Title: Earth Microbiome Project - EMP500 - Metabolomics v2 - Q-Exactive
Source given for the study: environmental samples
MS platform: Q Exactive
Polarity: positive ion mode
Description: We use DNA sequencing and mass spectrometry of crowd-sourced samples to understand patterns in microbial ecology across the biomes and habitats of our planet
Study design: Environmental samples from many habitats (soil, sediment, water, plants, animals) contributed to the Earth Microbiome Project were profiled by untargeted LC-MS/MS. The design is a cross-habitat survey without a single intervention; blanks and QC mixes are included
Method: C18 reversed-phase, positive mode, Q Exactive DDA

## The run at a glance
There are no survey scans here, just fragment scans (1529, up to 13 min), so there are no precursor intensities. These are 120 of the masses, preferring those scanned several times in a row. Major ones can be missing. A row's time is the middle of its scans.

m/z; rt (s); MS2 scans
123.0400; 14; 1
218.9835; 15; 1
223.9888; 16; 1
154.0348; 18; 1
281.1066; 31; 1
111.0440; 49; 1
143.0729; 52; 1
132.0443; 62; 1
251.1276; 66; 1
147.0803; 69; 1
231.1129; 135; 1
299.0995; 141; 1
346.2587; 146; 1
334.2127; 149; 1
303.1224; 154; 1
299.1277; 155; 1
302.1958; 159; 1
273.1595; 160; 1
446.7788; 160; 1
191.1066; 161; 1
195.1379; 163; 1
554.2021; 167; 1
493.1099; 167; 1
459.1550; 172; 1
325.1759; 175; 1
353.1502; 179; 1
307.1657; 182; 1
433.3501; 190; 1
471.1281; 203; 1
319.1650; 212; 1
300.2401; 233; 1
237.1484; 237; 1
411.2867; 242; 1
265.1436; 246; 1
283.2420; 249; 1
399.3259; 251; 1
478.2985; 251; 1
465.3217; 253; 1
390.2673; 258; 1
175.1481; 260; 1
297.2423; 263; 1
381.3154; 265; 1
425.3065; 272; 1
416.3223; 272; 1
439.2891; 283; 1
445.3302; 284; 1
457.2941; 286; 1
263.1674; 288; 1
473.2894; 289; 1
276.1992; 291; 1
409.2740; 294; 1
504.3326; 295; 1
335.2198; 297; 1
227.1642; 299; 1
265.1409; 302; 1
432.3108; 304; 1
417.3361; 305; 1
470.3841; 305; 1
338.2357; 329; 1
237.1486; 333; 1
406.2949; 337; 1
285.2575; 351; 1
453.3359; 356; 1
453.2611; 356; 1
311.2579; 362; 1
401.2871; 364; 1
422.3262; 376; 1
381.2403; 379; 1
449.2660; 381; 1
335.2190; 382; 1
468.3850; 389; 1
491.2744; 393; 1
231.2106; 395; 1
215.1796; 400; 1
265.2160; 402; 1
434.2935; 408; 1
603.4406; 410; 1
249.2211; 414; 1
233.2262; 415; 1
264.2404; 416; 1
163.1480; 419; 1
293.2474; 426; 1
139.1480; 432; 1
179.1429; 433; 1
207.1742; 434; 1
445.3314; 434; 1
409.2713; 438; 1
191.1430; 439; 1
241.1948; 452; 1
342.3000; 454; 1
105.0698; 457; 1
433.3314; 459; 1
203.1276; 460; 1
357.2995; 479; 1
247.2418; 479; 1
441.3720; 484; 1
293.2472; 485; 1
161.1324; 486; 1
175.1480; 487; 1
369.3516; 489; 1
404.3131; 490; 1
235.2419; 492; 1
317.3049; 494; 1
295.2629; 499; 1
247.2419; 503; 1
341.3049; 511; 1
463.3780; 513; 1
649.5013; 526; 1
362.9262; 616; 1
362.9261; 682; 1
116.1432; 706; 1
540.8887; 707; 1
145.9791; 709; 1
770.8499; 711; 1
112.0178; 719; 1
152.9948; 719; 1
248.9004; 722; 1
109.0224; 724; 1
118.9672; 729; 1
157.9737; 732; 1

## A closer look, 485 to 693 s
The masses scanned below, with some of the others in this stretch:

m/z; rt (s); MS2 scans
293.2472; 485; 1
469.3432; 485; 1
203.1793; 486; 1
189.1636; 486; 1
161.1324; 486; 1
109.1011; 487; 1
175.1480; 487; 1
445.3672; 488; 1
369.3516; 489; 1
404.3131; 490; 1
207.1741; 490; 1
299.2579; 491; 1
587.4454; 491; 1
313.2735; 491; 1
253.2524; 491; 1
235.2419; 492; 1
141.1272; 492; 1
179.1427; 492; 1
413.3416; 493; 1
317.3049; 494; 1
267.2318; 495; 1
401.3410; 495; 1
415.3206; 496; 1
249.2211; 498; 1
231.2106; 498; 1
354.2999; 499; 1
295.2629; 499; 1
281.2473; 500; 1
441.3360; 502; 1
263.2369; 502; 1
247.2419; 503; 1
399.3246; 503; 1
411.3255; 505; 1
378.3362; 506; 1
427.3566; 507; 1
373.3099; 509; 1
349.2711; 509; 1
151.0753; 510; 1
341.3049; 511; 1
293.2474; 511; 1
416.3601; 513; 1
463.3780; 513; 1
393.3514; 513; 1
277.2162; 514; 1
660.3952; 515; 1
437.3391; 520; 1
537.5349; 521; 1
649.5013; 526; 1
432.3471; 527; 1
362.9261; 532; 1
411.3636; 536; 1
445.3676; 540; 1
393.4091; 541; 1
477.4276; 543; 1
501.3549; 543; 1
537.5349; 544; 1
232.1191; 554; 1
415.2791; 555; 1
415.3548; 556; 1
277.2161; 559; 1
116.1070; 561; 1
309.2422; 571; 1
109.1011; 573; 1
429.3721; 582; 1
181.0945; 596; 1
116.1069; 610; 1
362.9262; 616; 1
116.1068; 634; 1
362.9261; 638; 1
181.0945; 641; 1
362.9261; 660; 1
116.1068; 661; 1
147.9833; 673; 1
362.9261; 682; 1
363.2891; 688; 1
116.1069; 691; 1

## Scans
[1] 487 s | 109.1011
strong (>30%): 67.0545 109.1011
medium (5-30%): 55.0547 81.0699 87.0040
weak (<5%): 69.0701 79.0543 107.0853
Composition C8H13+; not identified further. Confidence 1.00.
Annotated peaks:
  109.1011 C8H13+ (precursor)
  81.0699 C6H9+
  79.0543 C6H7+
  69.0701 C5H9+
  67.0545 C5H7+
  55.0547 C4H7+

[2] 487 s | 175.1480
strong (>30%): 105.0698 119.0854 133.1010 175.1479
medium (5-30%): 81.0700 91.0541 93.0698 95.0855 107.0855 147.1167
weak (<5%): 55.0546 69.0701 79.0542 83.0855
Composition C13H19+; not identified further. Confidence 1.00.
Annotated peaks:
  175.1479 C13H19+ (precursor)
  147.1167 C11H15+
  133.1010 C10H13+
  119.0854 C9H11+
  107.0855 C8H11+
  105.0698 C8H9+
  95.0855 C7H11+
  93.0698 C7H9+
  91.0541 C7H7+
  83.0855 C6H11+
  81.0700 C6H9+
  79.0542 C6H7+
  69.0701 C5H9+
  55.0546 C4H7+

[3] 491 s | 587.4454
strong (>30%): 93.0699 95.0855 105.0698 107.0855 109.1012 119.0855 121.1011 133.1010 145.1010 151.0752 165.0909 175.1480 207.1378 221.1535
Composition C40H59O3+; not identified further. Another ion of the same compound would help confirm this. Confidence 0.93.
Annotated peaks:
  221.1535 C14H21O2+
  207.1378 C13H19O2+
  175.1480 C13H19+
  165.0909 C10H13O2+
  151.0752 C9H11O2+
  145.1010 C11H13+
  133.1010 C10H13+
  119.0855 C9H11+
  109.1012 C8H13+
  107.0855 C8H11+
  105.0698 C8H9+
  95.0855 C7H11+
  93.0699 C7H9+

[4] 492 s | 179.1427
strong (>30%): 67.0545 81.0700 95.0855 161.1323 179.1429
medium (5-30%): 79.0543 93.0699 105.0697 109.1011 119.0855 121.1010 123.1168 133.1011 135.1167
Composition C12H19O+; not identified further. Confidence 1.00.
Annotated peaks:
  179.1429 C12H19O+ (precursor)
  161.1323 C12H17+
  133.1011 C10H13+
  123.1168 C9H15+
  119.0855 C9H11+
  109.1011 C8H13+
  105.0697 C8H9+
  95.0855 C7H11+
  93.0699 C7H9+
  81.0700 C6H9+
  79.0543 C6H7+
  67.0545 C5H7+

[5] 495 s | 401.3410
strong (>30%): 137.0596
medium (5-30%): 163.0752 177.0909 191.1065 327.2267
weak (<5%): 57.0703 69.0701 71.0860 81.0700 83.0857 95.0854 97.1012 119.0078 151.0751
Best ion formula, uncertain: C27H45O2+. Confidence 0.82.
Annotated peaks:
  191.1065 C12H15O2+
  177.0909 C11H13O2+
  163.0752 C10H11O2+
  151.0751 C9H11O2+
  137.0596 C8H9O2+
  97.1012 C7H13+
  95.0854 C7H11+
  81.0700 C6H9+
  69.0701 C5H9+

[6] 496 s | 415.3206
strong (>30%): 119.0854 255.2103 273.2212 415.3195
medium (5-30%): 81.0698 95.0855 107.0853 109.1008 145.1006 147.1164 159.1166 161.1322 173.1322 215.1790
Composition C27H43O3+; not identified further. Confidence 1.00.
Annotated peaks:
  415.3195 C27H43O3+ (precursor)
  273.2212 C19H29O+
  255.2103 C19H27+
  215.1790 C16H23+
  173.1322 C13H17+
  161.1322 C12H17+
  159.1166 C12H15+
  147.1164 C11H15+
  145.1006 C11H13+
  119.0854 C9H11+
  109.1008 C8H13+
  107.0853 C8H11+
  95.0855 C7H11+
  81.0698 C6H9+
Structure candidates for C27H42O3 [M+H]+, most likely first:
  CC1COC23OC4CC5C6CCC7CC(O)CCC7(C)C6CCC5(C)C4C2(C)C3C1 (8%)
  C=C1C2C(CC3C4CCC5CC(O)CCC5(C)C4CCC32C)OC12CCC(C)CO2 (4%)
  not listed (88%)

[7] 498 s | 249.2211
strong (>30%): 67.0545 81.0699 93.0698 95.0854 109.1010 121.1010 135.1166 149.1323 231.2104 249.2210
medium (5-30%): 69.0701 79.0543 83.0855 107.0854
Composition C17H29O+; not identified further. Confidence 1.00.
Annotated peaks:
  249.2210 C17H29O+ (precursor)
  231.2104 C17H27+
  149.1323 C11H17+
  109.1010 C8H13+
  107.0854 C8H11+
  95.0854 C7H11+
  93.0698 C7H9+
  83.0855 C6H11+
  81.0699 C6H9+
  79.0543 C6H7+
  69.0701 C5H9+
  67.0545 C5H7+

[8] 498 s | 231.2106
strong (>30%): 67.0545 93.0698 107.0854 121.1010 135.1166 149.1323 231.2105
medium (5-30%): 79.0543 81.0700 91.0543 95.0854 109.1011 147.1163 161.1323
Composition C17H27+; not identified further. Confidence 1.00.
Annotated peaks:
  231.2105 C17H27+ (precursor)
  161.1323 C12H17+
  149.1323 C11H17+
  147.1163 C11H15+
  109.1011 C8H13+
  107.0854 C8H11+
  95.0854 C7H11+
  93.0698 C7H9+
  91.0543 C7H7+
  81.0700 C6H9+
  79.0543 C6H7+
  67.0545 C5H7+

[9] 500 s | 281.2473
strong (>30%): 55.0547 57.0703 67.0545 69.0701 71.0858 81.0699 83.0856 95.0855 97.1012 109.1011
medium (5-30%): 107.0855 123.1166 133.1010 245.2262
Composition C18H33O2+; not identified further. Confidence 1.00.
Annotated peaks:
  245.2262 C18H29+
  133.1010 C10H13+
  123.1166 C9H15+
  109.1011 C8H13+
  107.0855 C8H11+
  97.1012 C7H13+
  95.0855 C7H11+
  83.0856 C6H11+
  81.0699 C6H9+
  71.0858 C5H11+
  69.0701 C5H9+
  67.0545 C5H7+
  57.0703 C4H9+
  55.0547 C4H7+

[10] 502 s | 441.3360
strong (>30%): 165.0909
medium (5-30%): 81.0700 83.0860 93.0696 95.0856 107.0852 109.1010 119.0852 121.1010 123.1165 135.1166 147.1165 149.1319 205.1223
Composition C29H45O3+; not identified further. Confidence 1.00. Likely class: Prenol lipids.
Annotated peaks:
  205.1223 C13H17O2+
  165.0909 C10H13O2+
  149.1319 C11H17+
  147.1165 C11H15+
  123.1165 C9H15+
  119.0852 C9H11+
  109.1010 C8H13+
  107.0852 C8H11+
  95.0856 C7H11+
  93.0696 C7H9+
  83.0860 C6H11+
  81.0700 C6H9+

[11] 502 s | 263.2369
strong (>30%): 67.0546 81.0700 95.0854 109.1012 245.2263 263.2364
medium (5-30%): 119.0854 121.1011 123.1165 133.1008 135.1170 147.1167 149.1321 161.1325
Composition C18H31O+; not identified further. Confidence 1.00. Likely class: Fatty Acyls.
Annotated peaks:
  263.2364 C18H31O+ (precursor)
  245.2263 C18H29+
  161.1325 C12H17+
  149.1321 C11H17+
  147.1167 C11H15+
  133.1008 C10H13+
  123.1165 C9H15+
  119.0854 C9H11+
  109.1012 C8H13+
  95.0854 C7H11+
  81.0700 C6H9+
  67.0546 C5H7+

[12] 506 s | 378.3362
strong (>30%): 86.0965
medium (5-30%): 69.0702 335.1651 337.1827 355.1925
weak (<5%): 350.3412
Composition C24H44NO2+; not identified further. Confidence 0.94.
Annotated peaks:
  86.0965 C5H12N+
  69.0702 C5H9+

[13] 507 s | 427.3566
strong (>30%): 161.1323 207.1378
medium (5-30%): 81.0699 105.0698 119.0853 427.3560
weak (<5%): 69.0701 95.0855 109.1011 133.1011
Composition C29H47O2+; not identified further. Confidence 1.00.
Annotated peaks:
  427.3560 C29H47O2+ (precursor)
  207.1378 C13H19O2+
  161.1323 C12H17+
  119.0853 C9H11+
  105.0698 C8H9+
  95.0855 C7H11+
  81.0699 C6H9+

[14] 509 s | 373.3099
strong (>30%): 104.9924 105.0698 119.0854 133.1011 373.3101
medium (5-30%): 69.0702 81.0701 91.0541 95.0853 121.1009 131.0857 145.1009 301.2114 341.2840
Composition C25H41O2+; not identified further. Confidence 0.97.
Annotated peaks:
  373.3101 C25H41O2+ (precursor)
  341.2840 C24H37O+
  145.1009 C11H13+
  133.1011 C10H13+
  131.0857 C10H11+
  119.0854 C9H11+
  105.0698 C8H9+
  95.0853 C7H11+
  91.0541 C7H7+
  81.0701 C6H9+
  69.0702 C5H9+

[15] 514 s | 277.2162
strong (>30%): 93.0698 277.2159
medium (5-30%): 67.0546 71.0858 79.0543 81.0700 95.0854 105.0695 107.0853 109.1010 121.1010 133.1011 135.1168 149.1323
Composition C18H29O2+; not identified further. Confidence 1.00.
Annotated peaks:
  277.2159 C18H29O2+ (precursor)
  149.1323 C11H17+
  133.1011 C10H13+
  109.1010 C8H13+
  107.0853 C8H11+
  105.0695 C8H9+
  95.0854 C7H11+
  93.0698 C7H9+
  81.0700 C6H9+
  79.0543 C6H7+
  71.0858 C5H11+
  67.0546 C5H7+

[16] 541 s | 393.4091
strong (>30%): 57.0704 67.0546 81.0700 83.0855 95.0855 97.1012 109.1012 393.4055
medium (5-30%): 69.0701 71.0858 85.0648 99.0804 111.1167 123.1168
Best ion formula, uncertain: C27H53O+. Confidence 0.71.
Annotated peaks:
  393.4055 C27H53O+ (precursor)
  123.1168 C9H15+
  111.1167 C8H15+
  109.1012 C8H13+
  99.0804 C6H11O+
  97.1012 C7H13+
  95.0855 C7H11+
  85.0648 C5H9O+
  83.0855 C6H11+
  81.0700 C6H9+
  71.0858 C5H11+
  69.0701 C5H9+
  67.0546 C5H7+
  57.0704 C4H9+
Structure candidates for C27H52O [M+H]+, most likely first:
  CCCCCCCCCCCCCCCCCCCCCCCC=CC(C)=O (in silico) (8%)
  C=CCC(=O)CCCCCCCCCCCCCCCCCCCCCCC (in silico) (3%)
  not listed (89%)

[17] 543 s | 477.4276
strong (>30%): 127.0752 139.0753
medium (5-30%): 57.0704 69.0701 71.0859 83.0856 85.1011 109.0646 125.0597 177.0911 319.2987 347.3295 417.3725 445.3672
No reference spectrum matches. Formula: undetermined. Low-mass fragments fit 139.0753 C8H11O2+, 127.0752 C7H11O2+, 125.0597 C7H9O2+, 109.0646 C7H9O+, 85.1011 C6H13+, 83.0856 C6H11+, 71.0859 C5H11+, 69.0701 C5H9+.

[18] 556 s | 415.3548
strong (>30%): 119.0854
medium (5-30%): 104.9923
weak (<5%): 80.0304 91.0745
Composition C26H48NaO2+; not identified further. Another ion of the same compound would help confirm this. Confidence 0.95.
Annotated peaks:
  119.0854 C9H11+

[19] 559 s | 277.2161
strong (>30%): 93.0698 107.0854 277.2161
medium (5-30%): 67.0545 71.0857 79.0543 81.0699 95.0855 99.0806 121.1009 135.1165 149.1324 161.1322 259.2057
Composition C18H29O2+; not identified further. Confidence 1.00.
Annotated peaks:
  277.2161 C18H29O2+ (precursor)
  259.2057 C18H27O+
  161.1322 C12H17+
  149.1324 C11H17+
  107.0854 C8H11+
  99.0806 C6H11O+
  95.0855 C7H11+
  93.0698 C7H9+
  81.0699 C6H9+
  79.0543 C6H7+
  71.0857 C5H11+
  67.0545 C5H7+

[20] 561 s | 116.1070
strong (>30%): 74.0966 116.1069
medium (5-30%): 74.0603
Composition C6H14NO+; not identified further. Confidence 1.00. Likely class: Carboxylic acids and derivatives.
Annotated peaks:
  116.1069 C6H14NO+ (precursor)
  74.0966 C4H12N+
  74.0603 C3H8NO+

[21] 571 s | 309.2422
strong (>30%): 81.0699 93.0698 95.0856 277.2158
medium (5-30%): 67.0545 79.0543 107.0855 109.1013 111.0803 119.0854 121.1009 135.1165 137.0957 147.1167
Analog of FA 18:3;O; mass difference +14.0157, +CH2. (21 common, 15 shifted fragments) Ion C19H33O3+, neutral C19H32O3. Probably one more CH2 (methylated form or homolog); the site is not known. The formula is firmer than the structure.
Annotated peaks:
  277.2158 C18H29O2+
  147.1167 C11H15+
  137.0957 C9H13O+
  119.0854 C9H11+
  111.0803 C7H11O+
  109.1013 C8H13+
  107.0855 C8H11+
  95.0856 C7H11+
  93.0698 C7H9+
  81.0699 C6H9+
  79.0543 C6H7+
  67.0545 C5H7+

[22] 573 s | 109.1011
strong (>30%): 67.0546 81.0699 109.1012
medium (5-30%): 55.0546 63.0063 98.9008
Composition C8H13+; not identified further. Confidence 1.00.
Annotated peaks:
  109.1012 C8H13+ (precursor)
  81.0699 C6H9+
  67.0546 C5H7+
  55.0546 C4H7+

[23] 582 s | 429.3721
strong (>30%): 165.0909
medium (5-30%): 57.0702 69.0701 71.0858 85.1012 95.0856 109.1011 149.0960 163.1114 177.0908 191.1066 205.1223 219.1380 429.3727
Composition C29H49O2+; not identified further. Confidence 0.99. Likely class: Prenol lipids.
Annotated peaks:
  429.3727 C29H49O2+ (precursor)
  219.1380 C14H19O2+
  205.1223 C13H17O2+
  191.1066 C12H15O2+
  177.0908 C11H13O2+
  165.0909 C10H13O2+
  163.1114 C11H15O+
  149.0960 C10H13O+
  109.1011 C8H13+
  95.0856 C7H11+
  85.1012 C6H13+
  71.0858 C5H11+
  69.0701 C5H9+
  57.0702 C4H9+
Structure candidates, most likely first:
  Cc1c(C)c2c(c(C)c1O)C=CC(C)(CCCC(C)CCCC(C)CCCC(C)C)O2 as [M+H]+ (12%)
  Tocopherylquinone, CC1=C(C)C(=O)C(CCC(C)(O)CCCC(C)CCCC(C)CCCC(C)C)=C(C)C1=O as [M+H-H2O]+ (9%)
  Cc1c(C)c2c(c(C)c1O)CCC(C)(CCCC(C)CCCC(C)CCCC(C)(C)O)O2 as [M+H-H2O]+ (4%)
  13-hydroxy-alpha-tocopherol, Cc1c(C)c2c(c(C)c1O)CCC(C)(CCCC(C)CCCC(C)CCCC(C)CO)O2 as [M+H-H2O]+ (3%)
  not listed (72%)

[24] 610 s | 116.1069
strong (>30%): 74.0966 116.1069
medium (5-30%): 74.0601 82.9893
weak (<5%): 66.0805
Composition C6H14NO+; not identified further. Confidence 1.00.
Annotated peaks:
  116.1069 C6H14NO+ (precursor)
  74.0966 C4H12N+
  74.0601 C3H8NO+

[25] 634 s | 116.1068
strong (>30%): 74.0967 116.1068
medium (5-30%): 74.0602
Composition C6H14NO+; not identified further. Confidence 1.00. Likely class: Carboxylic acids and derivatives.
Annotated peaks:
  116.1068 C6H14NO+ (precursor)
  74.0967 C4H12N+
  74.0602 C3H8NO+

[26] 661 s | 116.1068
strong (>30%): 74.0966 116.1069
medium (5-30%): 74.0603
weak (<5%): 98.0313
Composition C6H14NO+; not identified further. Confidence 1.00. Likely class: Carboxylic acids and derivatives.
Annotated peaks:
  116.1069 C6H14NO+ (precursor)
  74.0966 C4H12N+
  74.0603 C3H8NO+

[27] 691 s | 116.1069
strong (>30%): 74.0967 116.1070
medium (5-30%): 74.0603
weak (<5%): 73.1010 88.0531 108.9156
Composition C6H14NO+; not identified further. Confidence 1.00. Likely class: Carboxylic acids and derivatives.
Annotated peaks:
  116.1070 C6H14NO+ (precursor)
  74.0967 C4H12N+
  74.0603 C3H8NO+

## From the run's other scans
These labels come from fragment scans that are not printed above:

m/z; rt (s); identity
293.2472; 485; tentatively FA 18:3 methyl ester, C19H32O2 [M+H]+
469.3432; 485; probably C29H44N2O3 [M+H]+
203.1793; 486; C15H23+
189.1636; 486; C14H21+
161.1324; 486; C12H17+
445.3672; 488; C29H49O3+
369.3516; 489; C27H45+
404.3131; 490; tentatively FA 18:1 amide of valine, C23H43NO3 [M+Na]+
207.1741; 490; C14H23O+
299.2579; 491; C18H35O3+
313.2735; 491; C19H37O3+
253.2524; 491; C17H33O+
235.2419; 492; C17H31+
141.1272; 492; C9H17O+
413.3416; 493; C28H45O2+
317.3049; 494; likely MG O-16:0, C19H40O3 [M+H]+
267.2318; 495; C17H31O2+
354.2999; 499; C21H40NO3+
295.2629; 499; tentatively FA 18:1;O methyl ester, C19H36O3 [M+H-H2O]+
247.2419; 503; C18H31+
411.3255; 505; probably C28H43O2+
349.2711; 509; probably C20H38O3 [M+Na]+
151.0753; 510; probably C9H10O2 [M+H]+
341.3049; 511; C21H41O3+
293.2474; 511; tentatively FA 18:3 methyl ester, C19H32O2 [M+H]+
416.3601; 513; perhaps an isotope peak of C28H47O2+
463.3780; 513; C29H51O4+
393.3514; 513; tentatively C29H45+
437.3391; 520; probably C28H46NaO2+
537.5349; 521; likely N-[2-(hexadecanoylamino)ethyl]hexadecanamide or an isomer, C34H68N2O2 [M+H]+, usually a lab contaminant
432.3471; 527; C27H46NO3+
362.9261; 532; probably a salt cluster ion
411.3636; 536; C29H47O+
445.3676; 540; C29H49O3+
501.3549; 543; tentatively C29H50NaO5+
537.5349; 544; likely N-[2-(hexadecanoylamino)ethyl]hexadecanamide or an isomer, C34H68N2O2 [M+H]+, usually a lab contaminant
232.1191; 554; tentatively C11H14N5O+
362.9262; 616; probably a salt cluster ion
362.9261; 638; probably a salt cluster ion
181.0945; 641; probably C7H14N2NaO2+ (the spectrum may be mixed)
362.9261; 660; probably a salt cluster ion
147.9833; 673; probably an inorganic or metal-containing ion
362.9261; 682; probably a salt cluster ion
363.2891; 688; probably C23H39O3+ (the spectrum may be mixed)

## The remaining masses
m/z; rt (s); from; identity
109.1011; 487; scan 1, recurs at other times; C8H13+ (perhaps background, or a peak's tail)
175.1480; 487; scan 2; C13H19+
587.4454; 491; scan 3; probably C40H59O3+
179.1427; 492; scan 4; C12H19O+
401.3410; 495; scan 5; tentatively C27H45O2+
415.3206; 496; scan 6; C27H43O3+
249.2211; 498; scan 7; C17H29O+
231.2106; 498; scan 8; C17H27+
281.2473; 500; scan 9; C18H33O2+
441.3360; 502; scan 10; C29H45O3+
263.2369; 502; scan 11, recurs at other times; C18H31O+ (perhaps background, or a peak's tail)
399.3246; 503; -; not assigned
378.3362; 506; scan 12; C24H44NO2+
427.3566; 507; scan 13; C29H47O2+
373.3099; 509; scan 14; C25H41O2+
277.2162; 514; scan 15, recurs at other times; C18H29O2+ (perhaps background, or a peak's tail)
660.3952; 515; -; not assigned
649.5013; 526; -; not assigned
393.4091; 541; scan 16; tentatively C27H53O+
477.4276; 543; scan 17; not assigned
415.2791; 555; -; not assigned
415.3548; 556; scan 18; probably C26H48NaO2+
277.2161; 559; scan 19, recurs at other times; C18H29O2+ (perhaps background, or a peak's tail)
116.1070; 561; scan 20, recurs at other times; C6H14NO+ (perhaps background, or a peak's tail)
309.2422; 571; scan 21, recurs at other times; C19H33O3+ (perhaps background, or a peak's tail)
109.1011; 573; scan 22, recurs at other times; C8H13+ (perhaps background, or a peak's tail)
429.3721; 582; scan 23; C29H49O2+
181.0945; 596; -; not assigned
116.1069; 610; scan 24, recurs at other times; C6H14NO+ (perhaps background, or a peak's tail)
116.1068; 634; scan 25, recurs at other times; C6H14NO+ (perhaps background, or a peak's tail)
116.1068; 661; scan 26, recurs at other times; C6H14NO+ (perhaps background, or a peak's tail)
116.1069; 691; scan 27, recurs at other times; C6H14NO+ (perhaps background, or a peak's tail)